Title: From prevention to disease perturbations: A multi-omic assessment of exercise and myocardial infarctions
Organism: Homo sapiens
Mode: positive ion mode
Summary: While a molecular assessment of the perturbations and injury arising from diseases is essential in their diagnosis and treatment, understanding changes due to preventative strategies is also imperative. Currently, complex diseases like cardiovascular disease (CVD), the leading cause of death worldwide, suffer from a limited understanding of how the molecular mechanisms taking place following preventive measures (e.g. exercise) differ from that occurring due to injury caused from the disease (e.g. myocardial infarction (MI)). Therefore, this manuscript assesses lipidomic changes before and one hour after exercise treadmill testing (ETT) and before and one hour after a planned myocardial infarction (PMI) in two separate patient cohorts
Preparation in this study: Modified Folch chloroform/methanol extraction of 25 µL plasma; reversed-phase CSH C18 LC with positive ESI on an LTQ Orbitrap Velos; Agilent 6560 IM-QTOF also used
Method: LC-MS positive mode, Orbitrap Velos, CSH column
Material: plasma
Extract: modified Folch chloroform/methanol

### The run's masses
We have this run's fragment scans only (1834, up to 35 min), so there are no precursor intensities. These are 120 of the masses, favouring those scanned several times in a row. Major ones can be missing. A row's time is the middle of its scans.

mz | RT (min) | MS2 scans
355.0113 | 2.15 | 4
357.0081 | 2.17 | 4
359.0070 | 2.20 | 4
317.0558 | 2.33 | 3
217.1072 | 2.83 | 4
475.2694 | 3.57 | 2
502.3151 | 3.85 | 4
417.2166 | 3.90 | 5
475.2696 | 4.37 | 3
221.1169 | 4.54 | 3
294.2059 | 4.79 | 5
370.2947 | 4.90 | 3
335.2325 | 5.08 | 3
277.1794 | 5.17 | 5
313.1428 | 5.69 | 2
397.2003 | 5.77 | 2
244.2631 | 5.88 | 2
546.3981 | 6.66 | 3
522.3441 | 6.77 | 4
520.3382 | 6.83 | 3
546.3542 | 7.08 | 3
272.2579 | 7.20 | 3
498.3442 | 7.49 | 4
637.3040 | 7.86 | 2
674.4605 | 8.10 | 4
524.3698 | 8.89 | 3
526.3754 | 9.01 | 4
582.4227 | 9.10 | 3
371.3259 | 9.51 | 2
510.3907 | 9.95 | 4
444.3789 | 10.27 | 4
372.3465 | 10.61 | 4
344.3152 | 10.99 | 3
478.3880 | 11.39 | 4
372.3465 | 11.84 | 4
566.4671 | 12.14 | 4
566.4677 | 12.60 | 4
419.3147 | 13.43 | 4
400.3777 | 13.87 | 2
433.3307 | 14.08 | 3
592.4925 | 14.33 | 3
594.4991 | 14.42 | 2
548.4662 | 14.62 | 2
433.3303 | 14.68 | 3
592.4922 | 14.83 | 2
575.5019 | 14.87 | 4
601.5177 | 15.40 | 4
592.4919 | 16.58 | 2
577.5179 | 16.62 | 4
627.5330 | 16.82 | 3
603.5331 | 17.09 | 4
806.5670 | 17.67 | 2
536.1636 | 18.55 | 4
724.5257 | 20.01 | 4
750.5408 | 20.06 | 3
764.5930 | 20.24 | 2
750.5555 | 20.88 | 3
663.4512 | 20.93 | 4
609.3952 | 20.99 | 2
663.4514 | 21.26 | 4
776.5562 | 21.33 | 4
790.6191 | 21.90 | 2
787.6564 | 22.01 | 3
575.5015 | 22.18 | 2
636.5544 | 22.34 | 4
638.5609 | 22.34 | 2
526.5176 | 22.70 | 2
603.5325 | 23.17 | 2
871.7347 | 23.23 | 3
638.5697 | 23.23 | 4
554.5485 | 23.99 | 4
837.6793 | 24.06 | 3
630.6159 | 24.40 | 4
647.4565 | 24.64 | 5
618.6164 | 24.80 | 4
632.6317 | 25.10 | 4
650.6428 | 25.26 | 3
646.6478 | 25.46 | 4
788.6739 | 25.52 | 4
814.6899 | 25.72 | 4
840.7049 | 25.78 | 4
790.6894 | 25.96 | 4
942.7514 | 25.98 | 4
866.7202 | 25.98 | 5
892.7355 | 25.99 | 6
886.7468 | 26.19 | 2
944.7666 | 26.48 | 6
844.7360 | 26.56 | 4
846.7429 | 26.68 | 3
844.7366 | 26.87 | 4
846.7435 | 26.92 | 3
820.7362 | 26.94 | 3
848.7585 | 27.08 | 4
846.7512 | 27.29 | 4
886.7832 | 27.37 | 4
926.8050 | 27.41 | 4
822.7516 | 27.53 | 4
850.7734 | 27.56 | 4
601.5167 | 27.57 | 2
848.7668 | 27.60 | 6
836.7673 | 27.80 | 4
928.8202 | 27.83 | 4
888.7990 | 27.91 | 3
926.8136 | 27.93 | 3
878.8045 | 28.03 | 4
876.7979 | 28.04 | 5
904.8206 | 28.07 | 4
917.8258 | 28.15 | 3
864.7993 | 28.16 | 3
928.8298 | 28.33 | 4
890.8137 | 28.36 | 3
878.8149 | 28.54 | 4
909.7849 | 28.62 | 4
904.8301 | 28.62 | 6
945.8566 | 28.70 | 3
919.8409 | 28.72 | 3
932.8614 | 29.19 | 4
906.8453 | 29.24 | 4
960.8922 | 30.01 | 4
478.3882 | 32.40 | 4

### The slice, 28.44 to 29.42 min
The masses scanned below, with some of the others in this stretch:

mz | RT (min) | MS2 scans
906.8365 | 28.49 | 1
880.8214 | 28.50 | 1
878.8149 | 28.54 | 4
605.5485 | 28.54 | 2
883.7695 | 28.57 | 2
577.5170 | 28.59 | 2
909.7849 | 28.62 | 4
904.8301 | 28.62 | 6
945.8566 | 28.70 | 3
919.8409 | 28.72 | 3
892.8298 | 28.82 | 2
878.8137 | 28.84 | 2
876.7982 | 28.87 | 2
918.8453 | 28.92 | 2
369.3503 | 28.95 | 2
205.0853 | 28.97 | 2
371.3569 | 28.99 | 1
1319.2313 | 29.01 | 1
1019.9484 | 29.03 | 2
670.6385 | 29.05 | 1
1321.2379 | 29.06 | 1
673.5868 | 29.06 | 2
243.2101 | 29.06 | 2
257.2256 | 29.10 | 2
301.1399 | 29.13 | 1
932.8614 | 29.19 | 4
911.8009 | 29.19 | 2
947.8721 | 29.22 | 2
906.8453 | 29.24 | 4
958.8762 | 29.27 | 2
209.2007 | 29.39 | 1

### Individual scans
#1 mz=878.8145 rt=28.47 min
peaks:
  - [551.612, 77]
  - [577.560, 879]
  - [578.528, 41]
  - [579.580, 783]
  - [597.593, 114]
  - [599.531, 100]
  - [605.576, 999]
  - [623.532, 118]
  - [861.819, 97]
Tentative composition C55H108NO6+.

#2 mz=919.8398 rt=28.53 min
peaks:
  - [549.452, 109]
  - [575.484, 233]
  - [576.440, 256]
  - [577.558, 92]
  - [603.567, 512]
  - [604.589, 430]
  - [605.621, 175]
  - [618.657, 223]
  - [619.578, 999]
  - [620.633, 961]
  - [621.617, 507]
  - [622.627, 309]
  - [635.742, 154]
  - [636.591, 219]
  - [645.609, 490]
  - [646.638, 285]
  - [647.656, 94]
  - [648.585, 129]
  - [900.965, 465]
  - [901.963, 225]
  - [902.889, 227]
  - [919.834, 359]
Tentative composition C57H111N2O6+. A better scan would help confirm this. Estimated probability 0.78.
Peak assignments: 549.452: C34H61O5+ | 603.567: C35H75N2O5+ | 605.621: C41H81O2+ | 619.578: C39H75N2O3+ | 620.633: C41H82NO2+ | 621.617: C41H81O3+ | 636.591: C40H78NO4+ | 919.834: precursor

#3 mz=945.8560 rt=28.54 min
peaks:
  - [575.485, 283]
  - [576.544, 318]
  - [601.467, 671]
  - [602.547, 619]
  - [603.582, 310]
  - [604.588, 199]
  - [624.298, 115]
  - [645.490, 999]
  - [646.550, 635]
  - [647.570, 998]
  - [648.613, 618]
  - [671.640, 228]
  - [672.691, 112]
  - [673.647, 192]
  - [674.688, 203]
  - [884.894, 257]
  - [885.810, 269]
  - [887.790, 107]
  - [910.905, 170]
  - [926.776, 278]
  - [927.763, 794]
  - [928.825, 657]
Tentative composition C59H113N2O6+. Another ion of the same compound would help confirm this.

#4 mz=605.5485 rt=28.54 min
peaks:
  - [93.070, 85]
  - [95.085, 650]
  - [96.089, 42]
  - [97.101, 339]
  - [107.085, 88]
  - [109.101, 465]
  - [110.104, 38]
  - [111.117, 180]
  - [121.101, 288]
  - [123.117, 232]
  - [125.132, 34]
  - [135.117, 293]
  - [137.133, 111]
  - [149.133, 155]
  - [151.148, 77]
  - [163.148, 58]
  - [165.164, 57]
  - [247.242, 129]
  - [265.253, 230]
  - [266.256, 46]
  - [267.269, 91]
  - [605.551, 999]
Ion formula C39H73O4+; adduct and structure open. Estimated probability 0.96. Likely class: Glycerolipids.
Peak assignments: 93.070: C7H9+ | 95.085: C7H11+ | 97.101: C7H13+ | 107.085: C8H11+ | 109.101: C8H13+ | 111.117: C8H15+ | 121.101: C9H13+ | 123.117: C9H15+ | 125.132: C9H17+ | 135.117: C10H15+ | 137.133: C10H17+ | 149.133: C11H17+ | 151.148: C11H19+ | 163.148: C12H19+ | 165.164: C12H21+ | 247.242: C18H31+ | 265.253: C18H33O+ | 267.269: C18H35O+ | 605.551: precursor

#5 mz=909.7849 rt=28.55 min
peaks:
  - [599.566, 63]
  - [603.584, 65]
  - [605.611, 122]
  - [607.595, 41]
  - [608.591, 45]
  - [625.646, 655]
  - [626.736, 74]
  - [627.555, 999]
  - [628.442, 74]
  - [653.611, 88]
C57H106NaO6+; most likely C57H106O6 as [M+Na]+. No structure assigned. A better scan would help confirm this. Estimated probability 0.89.
Peak assignments: 625.646: C41H85O3+ | 627.555: C38H75O6+

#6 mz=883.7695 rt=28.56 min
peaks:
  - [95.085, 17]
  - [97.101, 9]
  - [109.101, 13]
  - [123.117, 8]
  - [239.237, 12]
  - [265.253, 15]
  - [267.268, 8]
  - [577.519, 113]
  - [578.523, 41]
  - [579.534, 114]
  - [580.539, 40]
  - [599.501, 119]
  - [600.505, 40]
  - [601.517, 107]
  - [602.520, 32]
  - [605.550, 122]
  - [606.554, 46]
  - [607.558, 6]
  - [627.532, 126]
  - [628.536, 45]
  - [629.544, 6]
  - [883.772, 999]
C55H104NaO6+; most likely C55H104O6 as [M+Na]+. No structure assigned. Estimated probability 0.99. Likely class: Glycerolipids.
Peak assignments: 95.085: C7H11+ | 97.101: C7H13+ | 109.101: C8H13+ | 123.117: C9H15+ | 239.237: C16H31O+ | 265.253: C18H33O+ | 267.268: C18H35O+ | 577.519: C37H69O4+ | 599.501: C37H68NaO4+ | 605.550: C39H73O4+ | 627.532: C39H72NaO4+ | 883.772: precursor

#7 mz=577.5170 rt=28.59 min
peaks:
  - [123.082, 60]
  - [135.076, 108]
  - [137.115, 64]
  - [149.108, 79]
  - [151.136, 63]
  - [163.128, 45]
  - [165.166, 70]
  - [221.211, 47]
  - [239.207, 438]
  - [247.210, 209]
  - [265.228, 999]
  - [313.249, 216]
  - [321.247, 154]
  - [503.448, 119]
Ion formula C37H69O4+; adduct and structure open. A better scan would help confirm this. Much of the strong signal is not assigned to this ion.

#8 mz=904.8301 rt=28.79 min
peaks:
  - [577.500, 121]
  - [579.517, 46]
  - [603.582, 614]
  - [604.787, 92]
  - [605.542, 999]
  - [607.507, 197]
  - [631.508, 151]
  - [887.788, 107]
This mass peaks at the same time as that of scan 5, and together they fit one molecule, C57H106O6, as [M+Na]+ there and [M+NH4]+ here. The ion is then C57H110NO6+.

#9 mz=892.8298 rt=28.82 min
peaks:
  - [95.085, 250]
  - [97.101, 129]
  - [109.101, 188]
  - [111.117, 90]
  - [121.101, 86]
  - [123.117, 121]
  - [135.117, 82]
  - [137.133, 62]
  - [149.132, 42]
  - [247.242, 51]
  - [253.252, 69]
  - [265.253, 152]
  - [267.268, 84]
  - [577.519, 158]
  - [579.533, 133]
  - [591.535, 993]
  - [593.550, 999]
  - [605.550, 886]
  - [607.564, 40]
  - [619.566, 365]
triacylglycerol; TG 53:1; C56H106O6; [M+NH4]+.
Peak assignments: 95.085: C7H11+ | 97.101: C7H13+ | 109.101: C8H13+ | 111.117: C8H15+ | 121.101: C9H13+ | 123.117: C9H15+ | 135.117: C10H15+ | 137.133: C10H17+ | 149.132: C11H17+ | 247.242: C18H31+ | 253.252: C17H33O+ | 265.253: C18H33O+ | 267.268: C18H35O+ | 577.519: C37H69O4+ | 579.533: C37H71O4+ | 591.535: C38H71O4+ | 593.550: C38H73O4+ | 605.550: C39H73O4+ | 607.564: C39H75O4+ | 619.566: C40H75O4+

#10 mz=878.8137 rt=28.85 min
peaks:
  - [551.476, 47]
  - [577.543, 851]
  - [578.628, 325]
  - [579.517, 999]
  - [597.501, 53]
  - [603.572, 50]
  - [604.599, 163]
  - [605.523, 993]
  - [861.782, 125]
Tentative composition C55H108NO6+.

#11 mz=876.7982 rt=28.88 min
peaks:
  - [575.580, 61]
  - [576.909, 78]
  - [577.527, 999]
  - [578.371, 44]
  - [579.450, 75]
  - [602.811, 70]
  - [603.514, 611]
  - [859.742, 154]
Tentative composition C55H106NO6+.

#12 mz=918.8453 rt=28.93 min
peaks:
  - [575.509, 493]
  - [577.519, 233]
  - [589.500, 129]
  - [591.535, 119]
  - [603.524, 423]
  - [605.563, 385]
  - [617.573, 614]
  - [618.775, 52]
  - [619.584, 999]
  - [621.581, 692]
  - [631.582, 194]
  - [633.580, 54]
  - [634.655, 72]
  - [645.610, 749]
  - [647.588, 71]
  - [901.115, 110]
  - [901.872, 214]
Tentative composition C58H112NO6+.

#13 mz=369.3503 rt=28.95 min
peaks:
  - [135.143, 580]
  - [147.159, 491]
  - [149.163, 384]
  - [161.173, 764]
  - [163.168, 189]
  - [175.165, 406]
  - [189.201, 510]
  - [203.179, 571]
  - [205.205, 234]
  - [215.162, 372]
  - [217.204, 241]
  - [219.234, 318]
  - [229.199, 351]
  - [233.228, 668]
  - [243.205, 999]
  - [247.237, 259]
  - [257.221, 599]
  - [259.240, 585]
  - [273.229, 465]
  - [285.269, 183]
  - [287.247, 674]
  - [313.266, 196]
Tentative composition C27H45+. A better scan would help confirm this. Much of the strong signal is not assigned to this ion.

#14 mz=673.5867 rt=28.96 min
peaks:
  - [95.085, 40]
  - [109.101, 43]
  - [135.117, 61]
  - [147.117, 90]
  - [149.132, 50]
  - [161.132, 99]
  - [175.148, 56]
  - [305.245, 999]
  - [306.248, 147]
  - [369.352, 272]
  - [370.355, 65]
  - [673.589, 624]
C45H78NaO2+; most likely C45H78O2 as [M+Na]+. No structure assigned. Estimated probability 0.97. Likely class: Steroids and steroid derivatives.
Peak assignments: 95.085: C7H11+ | 109.101: C8H13+ | 135.117: C10H15+ | 147.117: C11H15+ | 149.132: C11H17+ | 161.132: C12H17+ | 175.148: C13H19+ | 305.245: C18H34NaO2+ | 369.352: C27H45+ | 673.589: precursor

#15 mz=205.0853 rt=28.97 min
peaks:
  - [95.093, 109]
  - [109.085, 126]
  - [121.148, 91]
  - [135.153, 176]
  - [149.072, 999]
Ion formula C12H13O3+; adduct and structure open. A better scan would help confirm this. Much of the strong signal is not assigned to this ion.

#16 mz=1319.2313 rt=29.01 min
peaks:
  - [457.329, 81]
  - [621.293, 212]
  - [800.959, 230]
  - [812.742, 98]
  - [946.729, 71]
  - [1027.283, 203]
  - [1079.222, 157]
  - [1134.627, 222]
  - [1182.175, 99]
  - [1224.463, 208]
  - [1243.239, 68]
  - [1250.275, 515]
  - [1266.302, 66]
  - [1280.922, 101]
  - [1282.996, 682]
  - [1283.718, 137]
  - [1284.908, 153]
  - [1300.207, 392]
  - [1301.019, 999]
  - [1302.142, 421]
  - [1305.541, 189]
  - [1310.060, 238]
Tentative composition C90H160NO4+. Another ion of the same compound would help confirm this.

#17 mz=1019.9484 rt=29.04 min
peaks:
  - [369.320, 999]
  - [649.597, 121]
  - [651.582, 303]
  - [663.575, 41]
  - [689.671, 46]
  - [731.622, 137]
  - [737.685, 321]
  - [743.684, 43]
Tentative composition C72H123O2+. A better scan would help confirm this. Much of the strong signal is not assigned to this ion.

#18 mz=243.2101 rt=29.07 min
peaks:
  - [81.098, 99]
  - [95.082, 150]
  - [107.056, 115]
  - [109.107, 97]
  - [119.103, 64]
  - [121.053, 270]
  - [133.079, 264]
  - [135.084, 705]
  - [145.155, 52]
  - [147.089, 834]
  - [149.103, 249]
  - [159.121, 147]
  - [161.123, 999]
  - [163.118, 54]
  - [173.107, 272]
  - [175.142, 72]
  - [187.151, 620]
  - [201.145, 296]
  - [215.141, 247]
Ion formula C18H27+; adduct and structure open. A better scan would help confirm this. Much of the strong signal is not assigned to this ion.

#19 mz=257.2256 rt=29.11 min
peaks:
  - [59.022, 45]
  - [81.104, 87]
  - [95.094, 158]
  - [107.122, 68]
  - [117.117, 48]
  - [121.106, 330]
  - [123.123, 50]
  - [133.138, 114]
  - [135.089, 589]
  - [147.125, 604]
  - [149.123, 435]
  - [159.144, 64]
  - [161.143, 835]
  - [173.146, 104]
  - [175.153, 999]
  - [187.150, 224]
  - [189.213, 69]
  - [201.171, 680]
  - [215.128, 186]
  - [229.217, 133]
Ion formula C19H29+; adduct and structure open. A better scan would help confirm this. Much of the strong signal is not assigned to this ion.

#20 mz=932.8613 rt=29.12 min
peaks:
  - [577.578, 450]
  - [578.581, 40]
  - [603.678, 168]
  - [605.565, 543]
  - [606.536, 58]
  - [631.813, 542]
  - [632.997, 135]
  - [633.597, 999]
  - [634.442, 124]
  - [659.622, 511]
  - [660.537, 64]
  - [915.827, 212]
Tentative composition C59H114NO6+.

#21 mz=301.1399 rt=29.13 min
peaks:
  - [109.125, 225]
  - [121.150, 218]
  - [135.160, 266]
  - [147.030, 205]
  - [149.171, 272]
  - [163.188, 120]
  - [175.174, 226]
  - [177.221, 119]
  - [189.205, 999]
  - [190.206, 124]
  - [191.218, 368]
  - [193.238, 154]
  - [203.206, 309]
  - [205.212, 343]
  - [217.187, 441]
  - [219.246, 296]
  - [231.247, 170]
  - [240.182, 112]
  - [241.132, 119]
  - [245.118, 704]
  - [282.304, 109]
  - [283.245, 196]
Tentative composition C16H22NaO4+.

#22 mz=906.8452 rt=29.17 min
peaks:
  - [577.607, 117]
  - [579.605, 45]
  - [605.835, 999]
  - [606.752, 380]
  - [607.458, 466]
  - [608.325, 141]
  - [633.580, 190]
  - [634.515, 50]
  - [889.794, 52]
Ion formula C57H112NO6+; adduct and structure open.

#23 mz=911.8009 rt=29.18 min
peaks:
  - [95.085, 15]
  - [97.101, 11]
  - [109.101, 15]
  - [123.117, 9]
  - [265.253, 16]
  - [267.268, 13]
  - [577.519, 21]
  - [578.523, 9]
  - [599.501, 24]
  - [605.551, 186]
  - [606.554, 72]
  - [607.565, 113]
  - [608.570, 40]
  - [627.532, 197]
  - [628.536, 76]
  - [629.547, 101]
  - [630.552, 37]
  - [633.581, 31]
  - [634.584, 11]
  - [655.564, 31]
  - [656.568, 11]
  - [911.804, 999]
C57H108NaO6+; most likely C57H108O6 as [M+Na]+. No structure assigned. Estimated probability 0.87. Likely class: Glycerolipids.
Peak assignments: 95.085: C7H11+ | 97.101: C7H13+ | 109.101: C8H13+ | 123.117: C9H15+ | 265.253: C18H33O+ | 267.268: C18H35O+ | 577.519: C37H69O4+ | 599.501: C37H68NaO4+ | 605.551: C39H73O4+ | 627.532: C39H72NaO4+ | 655.564: C41H76NaO4+ | 911.804: precursor

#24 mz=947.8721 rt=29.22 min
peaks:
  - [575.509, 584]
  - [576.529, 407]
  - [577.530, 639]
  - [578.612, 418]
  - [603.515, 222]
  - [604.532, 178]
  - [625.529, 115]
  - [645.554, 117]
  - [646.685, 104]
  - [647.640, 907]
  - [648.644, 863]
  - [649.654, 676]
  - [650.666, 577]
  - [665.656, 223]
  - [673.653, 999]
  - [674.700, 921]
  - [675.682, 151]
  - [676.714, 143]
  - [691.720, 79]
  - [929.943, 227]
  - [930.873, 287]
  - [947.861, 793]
Tentative composition C59H115N2O6+. A better scan would help confirm this.

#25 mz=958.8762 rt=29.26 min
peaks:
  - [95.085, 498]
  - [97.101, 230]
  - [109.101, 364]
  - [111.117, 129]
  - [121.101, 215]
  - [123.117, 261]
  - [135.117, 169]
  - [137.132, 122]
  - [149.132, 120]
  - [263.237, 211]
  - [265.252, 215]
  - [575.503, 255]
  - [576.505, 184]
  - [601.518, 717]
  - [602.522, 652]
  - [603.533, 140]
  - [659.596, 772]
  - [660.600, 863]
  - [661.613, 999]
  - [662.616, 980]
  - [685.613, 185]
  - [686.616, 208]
[M+NH4]+ of TG 58:3, C61H112O6 (rule-based lipid annotation). Sum composition; the individual chains are not resolved.
Peak assignments: 95.085: C7H11+ | 97.101: C7H13+ | 109.101: C8H13+ | 111.117: C8H15+ | 121.101: C9H13+ | 123.117: C9H15+ | 135.117: C10H15+ | 137.132: C10H17+ | 149.132: C11H17+ | 263.237: C18H31O+ | 265.252: C18H33O+ | 575.503: C37H67O4+ | 601.518: C39H69O4+ | 603.533: C39H71O4+ | 659.596: C43H79O4+ | 661.613: C43H81O4+ | 685.613: C45H81O4+

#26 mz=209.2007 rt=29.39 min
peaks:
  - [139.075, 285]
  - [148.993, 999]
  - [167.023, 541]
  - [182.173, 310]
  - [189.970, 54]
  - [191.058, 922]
Ion formula C13H25N2+; adduct and structure open. A better scan would help confirm this. Much of the strong signal is not assigned to this ion.

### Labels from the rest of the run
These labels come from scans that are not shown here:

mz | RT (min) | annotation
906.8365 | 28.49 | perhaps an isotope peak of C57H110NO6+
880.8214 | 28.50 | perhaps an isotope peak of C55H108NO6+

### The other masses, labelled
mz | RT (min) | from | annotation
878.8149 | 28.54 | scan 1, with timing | probably [M+NH4]+ of the molecule that gives 883.7695 (C55H104O6)
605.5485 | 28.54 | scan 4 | C39H73O4+
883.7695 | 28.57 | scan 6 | probably C55H104O6 [M+Na]+
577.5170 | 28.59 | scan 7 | probably C37H69O4+ (the spectrum may be mixed)
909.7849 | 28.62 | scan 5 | probably C57H106O6 [M+Na]+
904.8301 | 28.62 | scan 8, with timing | probably [M+NH4]+ of the molecule that gives 909.7849 (C57H106O6)
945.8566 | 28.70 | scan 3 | tentatively C59H113N2O6+
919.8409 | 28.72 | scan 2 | tentatively C57H111N2O6+
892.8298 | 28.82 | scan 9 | TG 53:1, C56H106O6 [M+NH4]+
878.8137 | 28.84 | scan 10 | tentatively C55H108NO6+
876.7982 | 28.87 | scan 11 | tentatively C55H106NO6+
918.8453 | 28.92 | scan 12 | tentatively C58H112NO6+
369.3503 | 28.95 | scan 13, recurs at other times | tentatively C27H45+ (the spectrum may be mixed) (perhaps background, or a peak's tail)
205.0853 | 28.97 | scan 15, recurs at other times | probably C12H13O3+ (the spectrum may be mixed) (perhaps background, or a peak's tail)
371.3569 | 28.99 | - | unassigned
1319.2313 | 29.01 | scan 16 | tentatively C90H160NO4+
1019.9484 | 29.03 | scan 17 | tentatively C72H123O2+ (the spectrum may be mixed)
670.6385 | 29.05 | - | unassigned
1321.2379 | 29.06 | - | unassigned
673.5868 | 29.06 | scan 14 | probably C45H78O2 [M+Na]+
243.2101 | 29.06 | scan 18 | probably C18H27+ (the spectrum may be mixed)
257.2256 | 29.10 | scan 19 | probably C19H29+ (the spectrum may be mixed)
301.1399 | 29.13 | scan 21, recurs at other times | tentatively C16H22NaO4+ (perhaps background, or a peak's tail)
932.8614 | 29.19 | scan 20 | tentatively C59H114NO6+
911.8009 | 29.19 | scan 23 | probably C57H108O6 [M+Na]+
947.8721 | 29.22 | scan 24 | tentatively C59H115N2O6+
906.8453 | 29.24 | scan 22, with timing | probably [M+NH4]+ of the molecule that gives 911.8009 (C57H108O6)
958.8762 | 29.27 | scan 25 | TG 58:3, C61H112O6 [M+NH4]+
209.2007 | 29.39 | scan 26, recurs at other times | probably C13H25N2+ (the spectrum may be mixed) (perhaps background, or a peak's tail)

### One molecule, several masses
- At 28.57 min, 2 masses probably come from one molecule, C55H104O6: 883.7695 [M+Na]+ and 878.8149 [M+NH4]+.
- At 28.62 min, 2 masses probably come from one molecule, C57H106O6: 909.7849 [M+Na]+ and 904.8301 [M+NH4]+.
- At 29.19 min, 2 masses probably come from one molecule, C57H108O6: 911.8009 [M+Na]+ and 906.8453 [M+NH4]+.